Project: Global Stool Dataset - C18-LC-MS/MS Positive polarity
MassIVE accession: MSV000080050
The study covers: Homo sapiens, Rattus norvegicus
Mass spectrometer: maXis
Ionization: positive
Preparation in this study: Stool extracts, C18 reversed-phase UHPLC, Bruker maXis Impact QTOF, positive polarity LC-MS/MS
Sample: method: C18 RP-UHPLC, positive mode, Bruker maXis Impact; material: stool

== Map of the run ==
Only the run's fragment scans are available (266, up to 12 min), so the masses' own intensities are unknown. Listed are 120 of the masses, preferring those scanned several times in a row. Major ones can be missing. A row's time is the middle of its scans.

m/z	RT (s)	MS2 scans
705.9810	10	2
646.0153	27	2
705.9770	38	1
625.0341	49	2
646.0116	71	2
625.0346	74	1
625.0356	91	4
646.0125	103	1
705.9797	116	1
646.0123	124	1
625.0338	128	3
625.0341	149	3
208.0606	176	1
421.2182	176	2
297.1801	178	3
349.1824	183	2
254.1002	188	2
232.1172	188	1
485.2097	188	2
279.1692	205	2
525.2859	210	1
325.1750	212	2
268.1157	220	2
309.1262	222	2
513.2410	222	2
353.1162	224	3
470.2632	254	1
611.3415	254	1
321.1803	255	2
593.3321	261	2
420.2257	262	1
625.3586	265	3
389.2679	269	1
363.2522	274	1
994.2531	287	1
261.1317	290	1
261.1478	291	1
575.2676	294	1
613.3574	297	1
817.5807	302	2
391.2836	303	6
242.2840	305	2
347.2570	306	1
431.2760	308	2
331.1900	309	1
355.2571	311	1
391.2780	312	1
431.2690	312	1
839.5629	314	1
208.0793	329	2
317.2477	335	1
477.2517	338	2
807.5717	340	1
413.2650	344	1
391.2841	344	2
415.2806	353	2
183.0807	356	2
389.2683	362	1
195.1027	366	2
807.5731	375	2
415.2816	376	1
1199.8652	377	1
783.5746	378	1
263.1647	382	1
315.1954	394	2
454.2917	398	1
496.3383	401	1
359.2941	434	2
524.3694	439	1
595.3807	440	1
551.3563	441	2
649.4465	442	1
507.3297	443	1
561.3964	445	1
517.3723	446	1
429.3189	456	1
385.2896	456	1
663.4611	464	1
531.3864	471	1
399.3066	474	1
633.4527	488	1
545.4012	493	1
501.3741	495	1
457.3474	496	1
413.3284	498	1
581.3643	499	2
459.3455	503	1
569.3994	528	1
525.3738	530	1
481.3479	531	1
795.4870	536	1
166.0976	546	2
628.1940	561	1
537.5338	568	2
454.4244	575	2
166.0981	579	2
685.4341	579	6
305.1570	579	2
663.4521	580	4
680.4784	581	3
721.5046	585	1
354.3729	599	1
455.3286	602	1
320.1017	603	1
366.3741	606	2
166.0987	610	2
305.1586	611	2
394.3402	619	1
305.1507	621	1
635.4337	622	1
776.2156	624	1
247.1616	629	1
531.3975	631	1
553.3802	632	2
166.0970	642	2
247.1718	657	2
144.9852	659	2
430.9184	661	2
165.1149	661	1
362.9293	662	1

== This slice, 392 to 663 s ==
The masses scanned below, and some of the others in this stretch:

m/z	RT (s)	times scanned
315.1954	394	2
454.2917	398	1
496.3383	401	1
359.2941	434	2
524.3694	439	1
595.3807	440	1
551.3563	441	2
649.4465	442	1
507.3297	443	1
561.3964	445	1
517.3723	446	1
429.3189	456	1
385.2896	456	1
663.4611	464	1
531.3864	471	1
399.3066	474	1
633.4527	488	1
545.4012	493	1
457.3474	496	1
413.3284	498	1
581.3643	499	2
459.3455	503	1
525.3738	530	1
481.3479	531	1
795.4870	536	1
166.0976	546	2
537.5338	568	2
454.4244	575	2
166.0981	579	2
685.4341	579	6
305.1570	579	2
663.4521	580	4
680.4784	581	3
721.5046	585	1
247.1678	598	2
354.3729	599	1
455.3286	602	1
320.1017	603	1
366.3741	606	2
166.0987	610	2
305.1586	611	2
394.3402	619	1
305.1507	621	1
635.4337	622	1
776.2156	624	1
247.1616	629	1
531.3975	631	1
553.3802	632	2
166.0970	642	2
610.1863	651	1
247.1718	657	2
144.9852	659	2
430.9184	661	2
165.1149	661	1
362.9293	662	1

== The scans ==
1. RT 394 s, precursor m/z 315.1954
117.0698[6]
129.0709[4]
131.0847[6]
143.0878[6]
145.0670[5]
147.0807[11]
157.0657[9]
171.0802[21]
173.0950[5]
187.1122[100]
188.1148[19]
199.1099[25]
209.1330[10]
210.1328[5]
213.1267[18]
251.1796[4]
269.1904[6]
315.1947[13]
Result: 1,4a-dimethyl-9-oxo-7-propan-2-yl-3,4,10,10a-tetrahydro-2H-phenanthrene-1-carboxylic acid, C20H26O3, [M+H]+, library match (level 2). SMILES CC(C)c1ccc2c(c1)C(=O)CC1C(C)(C(=O)O)CCCC21C

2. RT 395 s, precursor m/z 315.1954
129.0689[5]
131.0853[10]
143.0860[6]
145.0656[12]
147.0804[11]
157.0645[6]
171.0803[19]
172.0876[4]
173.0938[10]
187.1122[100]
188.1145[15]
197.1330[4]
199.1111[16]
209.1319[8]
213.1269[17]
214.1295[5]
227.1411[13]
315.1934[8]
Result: Neutral formula C20H26O3 ([M+H]+); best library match 1,4a-dimethyl-9-oxo-7-propan-2-yl-3,4,10,10a-tetrahydro-2H-phenanthrene-1-carboxylic acid, SMILES CC(C)c1ccc2c(c1)C(=O)CC1C(C)(C(=O)O)CCCC21C. (Prenol lipids)

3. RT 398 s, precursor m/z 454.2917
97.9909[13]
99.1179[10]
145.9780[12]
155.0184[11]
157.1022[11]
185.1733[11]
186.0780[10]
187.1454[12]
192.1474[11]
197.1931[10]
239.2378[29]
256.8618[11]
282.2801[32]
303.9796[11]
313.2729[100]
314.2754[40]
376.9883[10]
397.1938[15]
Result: [M+H]+ of LPE 16:0, C21H44NO7P (rule-based lipid annotation).

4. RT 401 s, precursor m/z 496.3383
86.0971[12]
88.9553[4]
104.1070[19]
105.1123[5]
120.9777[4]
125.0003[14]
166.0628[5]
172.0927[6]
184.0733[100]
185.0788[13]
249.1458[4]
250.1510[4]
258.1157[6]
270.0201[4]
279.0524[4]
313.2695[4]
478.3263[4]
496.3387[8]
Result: Level 3: LPC 16:0 | C24H50NO7P | [M+H]+.

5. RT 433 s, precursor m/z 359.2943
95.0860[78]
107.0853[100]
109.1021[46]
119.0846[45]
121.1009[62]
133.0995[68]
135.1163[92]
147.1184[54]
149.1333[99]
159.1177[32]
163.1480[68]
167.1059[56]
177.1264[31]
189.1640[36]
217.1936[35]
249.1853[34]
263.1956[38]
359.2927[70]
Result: The ion is C24H39O2+.

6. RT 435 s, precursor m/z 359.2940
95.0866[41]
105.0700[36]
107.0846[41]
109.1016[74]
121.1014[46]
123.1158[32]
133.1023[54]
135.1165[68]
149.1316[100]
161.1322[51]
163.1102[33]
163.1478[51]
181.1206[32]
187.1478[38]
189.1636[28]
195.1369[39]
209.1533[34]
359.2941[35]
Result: Fragment formulas: 149.1316 C11H17+, 109.1016 C8H13+. The ion is C24H39O2+. Likely class: Steroids and steroid derivatives.

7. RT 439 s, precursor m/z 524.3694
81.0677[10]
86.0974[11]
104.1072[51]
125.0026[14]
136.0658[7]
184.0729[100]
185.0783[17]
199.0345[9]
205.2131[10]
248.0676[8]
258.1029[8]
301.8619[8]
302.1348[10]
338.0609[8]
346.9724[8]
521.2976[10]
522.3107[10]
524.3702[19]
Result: Assigned ions: 184.0729 C5H15NO4P+, 104.1072 C5H14NO+. [M+H]+ of LPC 18:0, C26H54NO7P (rule-based lipid annotation). Branching and the place of the chain on the backbone are not determined.

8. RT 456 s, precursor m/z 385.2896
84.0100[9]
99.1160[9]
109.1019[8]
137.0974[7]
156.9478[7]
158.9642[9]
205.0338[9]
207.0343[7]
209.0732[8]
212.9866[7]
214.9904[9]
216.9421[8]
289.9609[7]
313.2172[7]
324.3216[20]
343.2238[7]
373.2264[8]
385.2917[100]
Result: By mass alone: 137.0974 C9H13O+, 109.1019 C8H13+, 99.1160 C7H15+. Formula: undetermined. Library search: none.

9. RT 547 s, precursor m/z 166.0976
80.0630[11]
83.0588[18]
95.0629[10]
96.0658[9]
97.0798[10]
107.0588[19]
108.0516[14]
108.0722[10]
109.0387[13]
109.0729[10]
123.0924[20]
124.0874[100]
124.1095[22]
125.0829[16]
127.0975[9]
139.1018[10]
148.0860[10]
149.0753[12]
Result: Likely formula C8H11N3O ([M+H]+, ion C8H12N3O+).
Structure candidates for C8H11N3O [M+H]+, most likely first:
CC(=O)Nc1cc(C)cc(N)n1 (in silico) 5%
CC(=O)Nc1ccc(C)c(N)n1 (in silico) 5%
CC(=O)Nc1nc(N)ccc1C (in silico) 4%
other 86%

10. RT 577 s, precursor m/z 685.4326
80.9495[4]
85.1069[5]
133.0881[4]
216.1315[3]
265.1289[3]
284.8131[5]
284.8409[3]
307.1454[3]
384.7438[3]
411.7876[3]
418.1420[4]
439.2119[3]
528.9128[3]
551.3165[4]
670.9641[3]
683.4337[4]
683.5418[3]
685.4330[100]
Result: The ion is C42H63NaO4P+. This ion alone may not settle the call.

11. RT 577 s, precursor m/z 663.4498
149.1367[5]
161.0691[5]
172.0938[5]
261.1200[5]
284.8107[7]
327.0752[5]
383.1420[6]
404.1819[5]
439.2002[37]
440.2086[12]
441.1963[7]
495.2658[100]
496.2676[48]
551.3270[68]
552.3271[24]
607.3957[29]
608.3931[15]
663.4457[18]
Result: Likely Tris(2,4-di-tert-butylphenyl)phosphate, CC(C)(C)c1ccc(OP(=O)(Oc2ccc(C(C)(C)C)cc2C(C)(C)C)Oc2ccc(C(C)(C)C)cc2C(C)(C)C)c(C(C)(C)C)c1 (C42H63O4P, [M+H]+). Likely class: Organic phosphoric acids and derivatives.
Structure candidates for C42H63O4P [M+H]+, most likely first:
Tris(2,4-di-tert-butylphenyl)phosphate, CC(C)(C)c1ccc(OP(=O)(Oc2ccc(C(C)(C)C)cc2C(C)(C)C)Oc2ccc(C(C)(C)C)cc2C(C)(C)C)c(C(C)(C)C)c1 81%
other 19%

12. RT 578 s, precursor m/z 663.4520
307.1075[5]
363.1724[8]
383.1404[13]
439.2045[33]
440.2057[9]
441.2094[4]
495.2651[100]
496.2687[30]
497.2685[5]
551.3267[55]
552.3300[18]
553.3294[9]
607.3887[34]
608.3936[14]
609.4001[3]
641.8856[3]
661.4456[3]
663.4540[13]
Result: Peaks explained: 551.3267 C34H48O4P+, 495.2651 C30H40O4P+. Neutral formula C42H63O4P ([M+H]+); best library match Tris(2,4-di-tert-butylphenyl)phosphate, SMILES CC(C)(C)c1ccc(OP(=O)(Oc2ccc(C(C)(C)C)cc2C(C)(C)C)Oc2ccc(C(C)(C)C)cc2C(C)(C)C)c(C(C)(C)C)c1. (Organic phosphoric acids and derivatives)

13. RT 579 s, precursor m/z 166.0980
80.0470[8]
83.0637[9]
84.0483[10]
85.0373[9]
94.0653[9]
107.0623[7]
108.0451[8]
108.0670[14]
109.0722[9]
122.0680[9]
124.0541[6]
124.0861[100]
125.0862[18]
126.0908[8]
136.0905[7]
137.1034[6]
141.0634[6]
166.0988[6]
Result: Ion formula probably C8H12N3O+.

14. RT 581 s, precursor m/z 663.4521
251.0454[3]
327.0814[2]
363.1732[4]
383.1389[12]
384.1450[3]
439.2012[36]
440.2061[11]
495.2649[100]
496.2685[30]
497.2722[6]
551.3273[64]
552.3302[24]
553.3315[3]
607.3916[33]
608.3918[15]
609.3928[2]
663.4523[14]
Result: Level 2: Tris(2,4-di-tert-butylphenyl)phosphate | C42H63O4P | [M+H]+ | CC(C)(C)c1ccc(OP(=O)(Oc2ccc(C(C)(C)C)cc2C(C)(C)C)Oc2ccc(C(C)(C)C)cc2C(C)(C)C)c(C(C)(C)C)c1

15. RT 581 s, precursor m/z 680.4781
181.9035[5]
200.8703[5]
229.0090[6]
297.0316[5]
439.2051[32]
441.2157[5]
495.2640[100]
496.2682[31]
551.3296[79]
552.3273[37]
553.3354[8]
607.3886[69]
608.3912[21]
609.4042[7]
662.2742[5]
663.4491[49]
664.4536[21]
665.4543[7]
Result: Elutes with scan 11, and the two masses fit one molecule, C42H63O4P, as [M+H]+ there and [M+NH4]+ here. The ion is then C42H67NO4P+.

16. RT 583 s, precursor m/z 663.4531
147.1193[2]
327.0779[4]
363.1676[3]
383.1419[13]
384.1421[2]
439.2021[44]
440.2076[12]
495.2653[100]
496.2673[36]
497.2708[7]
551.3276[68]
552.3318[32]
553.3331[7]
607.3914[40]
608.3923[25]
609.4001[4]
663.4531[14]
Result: Assigned product ions: 551.3276 C34H48O4P+, 495.2653 C30H40O4P+. Tris(2,4-di-tert-butylphenyl)phosphate, C42H63O4P, [M+H]+, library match (level 2). SMILES CC(C)(C)c1ccc(OP(=O)(Oc2ccc(C(C)(C)C)cc2C(C)(C)C)Oc2ccc(C(C)(C)C)cc2C(C)(C)C)c(C(C)(C)C)c1

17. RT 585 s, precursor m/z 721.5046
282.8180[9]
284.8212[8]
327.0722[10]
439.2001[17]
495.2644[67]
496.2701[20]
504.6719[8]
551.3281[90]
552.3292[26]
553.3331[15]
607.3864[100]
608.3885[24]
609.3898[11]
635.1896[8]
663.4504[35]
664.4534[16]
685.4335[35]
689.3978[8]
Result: Ion formula probably C44H70N2O4P+. This ion alone may not settle the call.

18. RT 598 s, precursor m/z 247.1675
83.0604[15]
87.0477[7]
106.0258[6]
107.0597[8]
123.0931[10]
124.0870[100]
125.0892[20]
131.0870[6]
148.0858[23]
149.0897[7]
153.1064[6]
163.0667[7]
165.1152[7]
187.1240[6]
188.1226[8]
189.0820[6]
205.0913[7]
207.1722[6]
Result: Ion formula probably C16H23O2+. This scan alone may not settle the call.

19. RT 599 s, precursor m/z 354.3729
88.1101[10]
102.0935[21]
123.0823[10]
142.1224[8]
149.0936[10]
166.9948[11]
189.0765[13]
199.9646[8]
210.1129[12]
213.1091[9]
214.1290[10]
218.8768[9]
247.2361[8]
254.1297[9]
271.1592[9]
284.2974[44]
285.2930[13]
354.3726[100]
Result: Ion formula probably C23H48NO+.

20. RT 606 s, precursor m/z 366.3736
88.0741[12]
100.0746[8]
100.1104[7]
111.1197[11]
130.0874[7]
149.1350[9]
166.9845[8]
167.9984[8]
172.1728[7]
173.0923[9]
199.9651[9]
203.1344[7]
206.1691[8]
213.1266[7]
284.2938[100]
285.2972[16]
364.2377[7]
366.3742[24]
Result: Ion formula probably C24H48NO+.

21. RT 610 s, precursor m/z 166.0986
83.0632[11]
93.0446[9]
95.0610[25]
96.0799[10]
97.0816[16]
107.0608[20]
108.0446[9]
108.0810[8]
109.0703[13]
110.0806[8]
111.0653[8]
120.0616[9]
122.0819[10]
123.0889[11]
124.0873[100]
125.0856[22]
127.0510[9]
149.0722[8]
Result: Losses from the precursor: C2H2O to 124.0873. Ion formula probably C8H12N3O+. This scan alone may not settle the call.
Structure candidates for C8H11N3O [M+H]+, most likely first:
CC(=O)Nc1nc(N)ccc1C (in silico) 4%
CC(=O)Nc1cc(C)cc(N)n1 (in silico) 3%
CC(=O)Nc1ccc(C)c(N)n1 (in silico) 3%
other 90%

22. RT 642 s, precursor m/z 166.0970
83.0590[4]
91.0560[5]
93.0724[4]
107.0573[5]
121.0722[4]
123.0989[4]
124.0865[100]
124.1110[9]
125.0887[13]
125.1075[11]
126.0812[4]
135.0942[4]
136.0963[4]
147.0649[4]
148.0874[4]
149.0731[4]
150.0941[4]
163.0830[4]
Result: Losses from the precursor: C2H2O to 124.0865. Likely formula C8H11N3O ([M+H]+, ion C8H12N3O+).
Structure candidates for C8H11N3O [M+H]+, most likely first:
CC(=O)Nc1nc(N)ccc1C (in silico) 5%
CC(=O)Nc1ccc(C)c(N)n1 (in silico) 5%
CC(=O)Nc1cc(C)cc(N)n1 (in silico) 3%
other 87%

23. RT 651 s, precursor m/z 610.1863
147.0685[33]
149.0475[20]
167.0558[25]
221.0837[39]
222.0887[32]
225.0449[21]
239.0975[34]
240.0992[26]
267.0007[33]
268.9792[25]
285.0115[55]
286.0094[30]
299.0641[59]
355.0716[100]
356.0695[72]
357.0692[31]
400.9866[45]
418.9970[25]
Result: Reads as siloxane background ion.

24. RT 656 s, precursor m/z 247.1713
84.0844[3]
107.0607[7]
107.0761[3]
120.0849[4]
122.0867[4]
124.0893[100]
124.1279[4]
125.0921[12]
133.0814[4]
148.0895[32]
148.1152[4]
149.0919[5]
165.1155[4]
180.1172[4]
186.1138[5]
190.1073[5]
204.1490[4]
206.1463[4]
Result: The ion is C16H23O2+. This scan alone may not settle the call.

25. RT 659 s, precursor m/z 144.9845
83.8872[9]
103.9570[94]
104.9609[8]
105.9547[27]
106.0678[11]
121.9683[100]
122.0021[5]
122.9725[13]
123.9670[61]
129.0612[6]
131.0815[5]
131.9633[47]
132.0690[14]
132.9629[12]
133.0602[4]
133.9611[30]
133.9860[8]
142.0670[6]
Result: Reads as inorganic or metal-containing ion.

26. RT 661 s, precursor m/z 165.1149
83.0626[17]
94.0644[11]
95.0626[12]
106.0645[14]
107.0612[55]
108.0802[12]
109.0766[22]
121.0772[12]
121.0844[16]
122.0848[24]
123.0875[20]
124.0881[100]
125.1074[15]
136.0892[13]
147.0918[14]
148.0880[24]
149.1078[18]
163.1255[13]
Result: Losses from the precursor: NH3 to 148.0880. Ion formula probably C8H13N4+. This scan alone may not settle the call.

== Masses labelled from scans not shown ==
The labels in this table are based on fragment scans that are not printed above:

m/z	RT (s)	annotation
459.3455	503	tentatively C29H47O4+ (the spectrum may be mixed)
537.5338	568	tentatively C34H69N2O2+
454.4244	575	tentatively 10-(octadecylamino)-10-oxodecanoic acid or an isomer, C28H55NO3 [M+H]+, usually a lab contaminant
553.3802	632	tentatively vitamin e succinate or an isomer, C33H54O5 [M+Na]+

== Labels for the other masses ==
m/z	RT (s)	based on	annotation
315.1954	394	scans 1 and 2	putatively 1,4a-dimethyl-9-oxo-7-propan-2-yl-3,4,10,10a-tetrahydro-2H-phenanthrene-1-carboxylic acid, C20H26O3 [M+H]+
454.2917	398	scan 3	LPE 16:0, C21H44NO7P [M+H]+
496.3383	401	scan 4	LPC 16:0, C24H50NO7P [M+H]+
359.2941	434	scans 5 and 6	C24H39O2+
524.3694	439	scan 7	LPC 18:0, C26H54NO7P [M+H]+
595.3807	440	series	probably an ethoxylated polymer, one of a series 44.026 Da apart in neutral mass
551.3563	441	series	probably an ethoxylated polymer, one of a series 44.026 Da apart in neutral mass
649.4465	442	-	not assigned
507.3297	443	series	probably an ethoxylated polymer, one of a series 44.026 Da apart in neutral mass
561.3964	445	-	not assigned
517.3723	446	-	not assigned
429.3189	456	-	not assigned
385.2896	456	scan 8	not assigned
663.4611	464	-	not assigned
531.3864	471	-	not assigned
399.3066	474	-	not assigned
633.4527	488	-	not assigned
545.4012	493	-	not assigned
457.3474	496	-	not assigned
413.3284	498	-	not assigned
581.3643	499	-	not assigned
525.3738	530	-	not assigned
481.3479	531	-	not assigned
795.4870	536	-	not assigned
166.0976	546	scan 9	probably C8H11N3O [M+H]+
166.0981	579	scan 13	tentatively C8H12N3O+
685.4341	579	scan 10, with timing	probably [M+Na]+ of the molecule that gives 663.4521 (likely Tris(2,4-di-tert-butylphenyl)phosphate), usually a lab contaminant
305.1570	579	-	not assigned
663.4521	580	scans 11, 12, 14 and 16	likely Tris(2,4-di-tert-butylphenyl)phosphate, C42H63O4P [M+H]+, usually a lab contaminant
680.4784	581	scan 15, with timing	probably [M+NH4]+ of the molecule that gives 663.4521 (likely Tris(2,4-di-tert-butylphenyl)phosphate), usually a lab contaminant
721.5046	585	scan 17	tentatively C44H70N2O4P+
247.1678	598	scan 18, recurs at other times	tentatively C16H23O2+ (perhaps background, or a peak's tail)
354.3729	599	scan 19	tentatively C23H48NO+
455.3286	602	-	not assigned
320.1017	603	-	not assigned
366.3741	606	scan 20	tentatively C24H48NO+
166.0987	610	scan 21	tentatively C8H12N3O+
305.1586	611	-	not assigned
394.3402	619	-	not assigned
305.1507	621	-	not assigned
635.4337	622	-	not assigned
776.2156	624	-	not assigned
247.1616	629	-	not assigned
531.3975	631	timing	probably [M+H]+ of the molecule that gives 553.3802 (tentatively vitamin e succinate or an isomer)
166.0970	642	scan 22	probably C8H11N3O [M+H]+
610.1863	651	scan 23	probably a siloxane background ion
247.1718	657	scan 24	probably C16H23O2+
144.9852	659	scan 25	probably an inorganic or metal-containing ion
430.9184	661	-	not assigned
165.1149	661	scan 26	tentatively C8H13N4+
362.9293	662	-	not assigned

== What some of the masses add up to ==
- At 580 s, 3 masses probably come from one molecule, likely Tris(2,4-di-tert-butylphenyl)phosphate (C42H63O4P), usually a lab contaminant: 663.4521 [M+H]+, 685.4341 [M+Na]+ and 680.4784 [M+NH4]+.
- At 632 s, 2 masses probably come from one molecule, tentatively vitamin e succinate or an isomer (C33H54O5): 553.3802 [M+Na]+ and 531.3975 [M+H]+.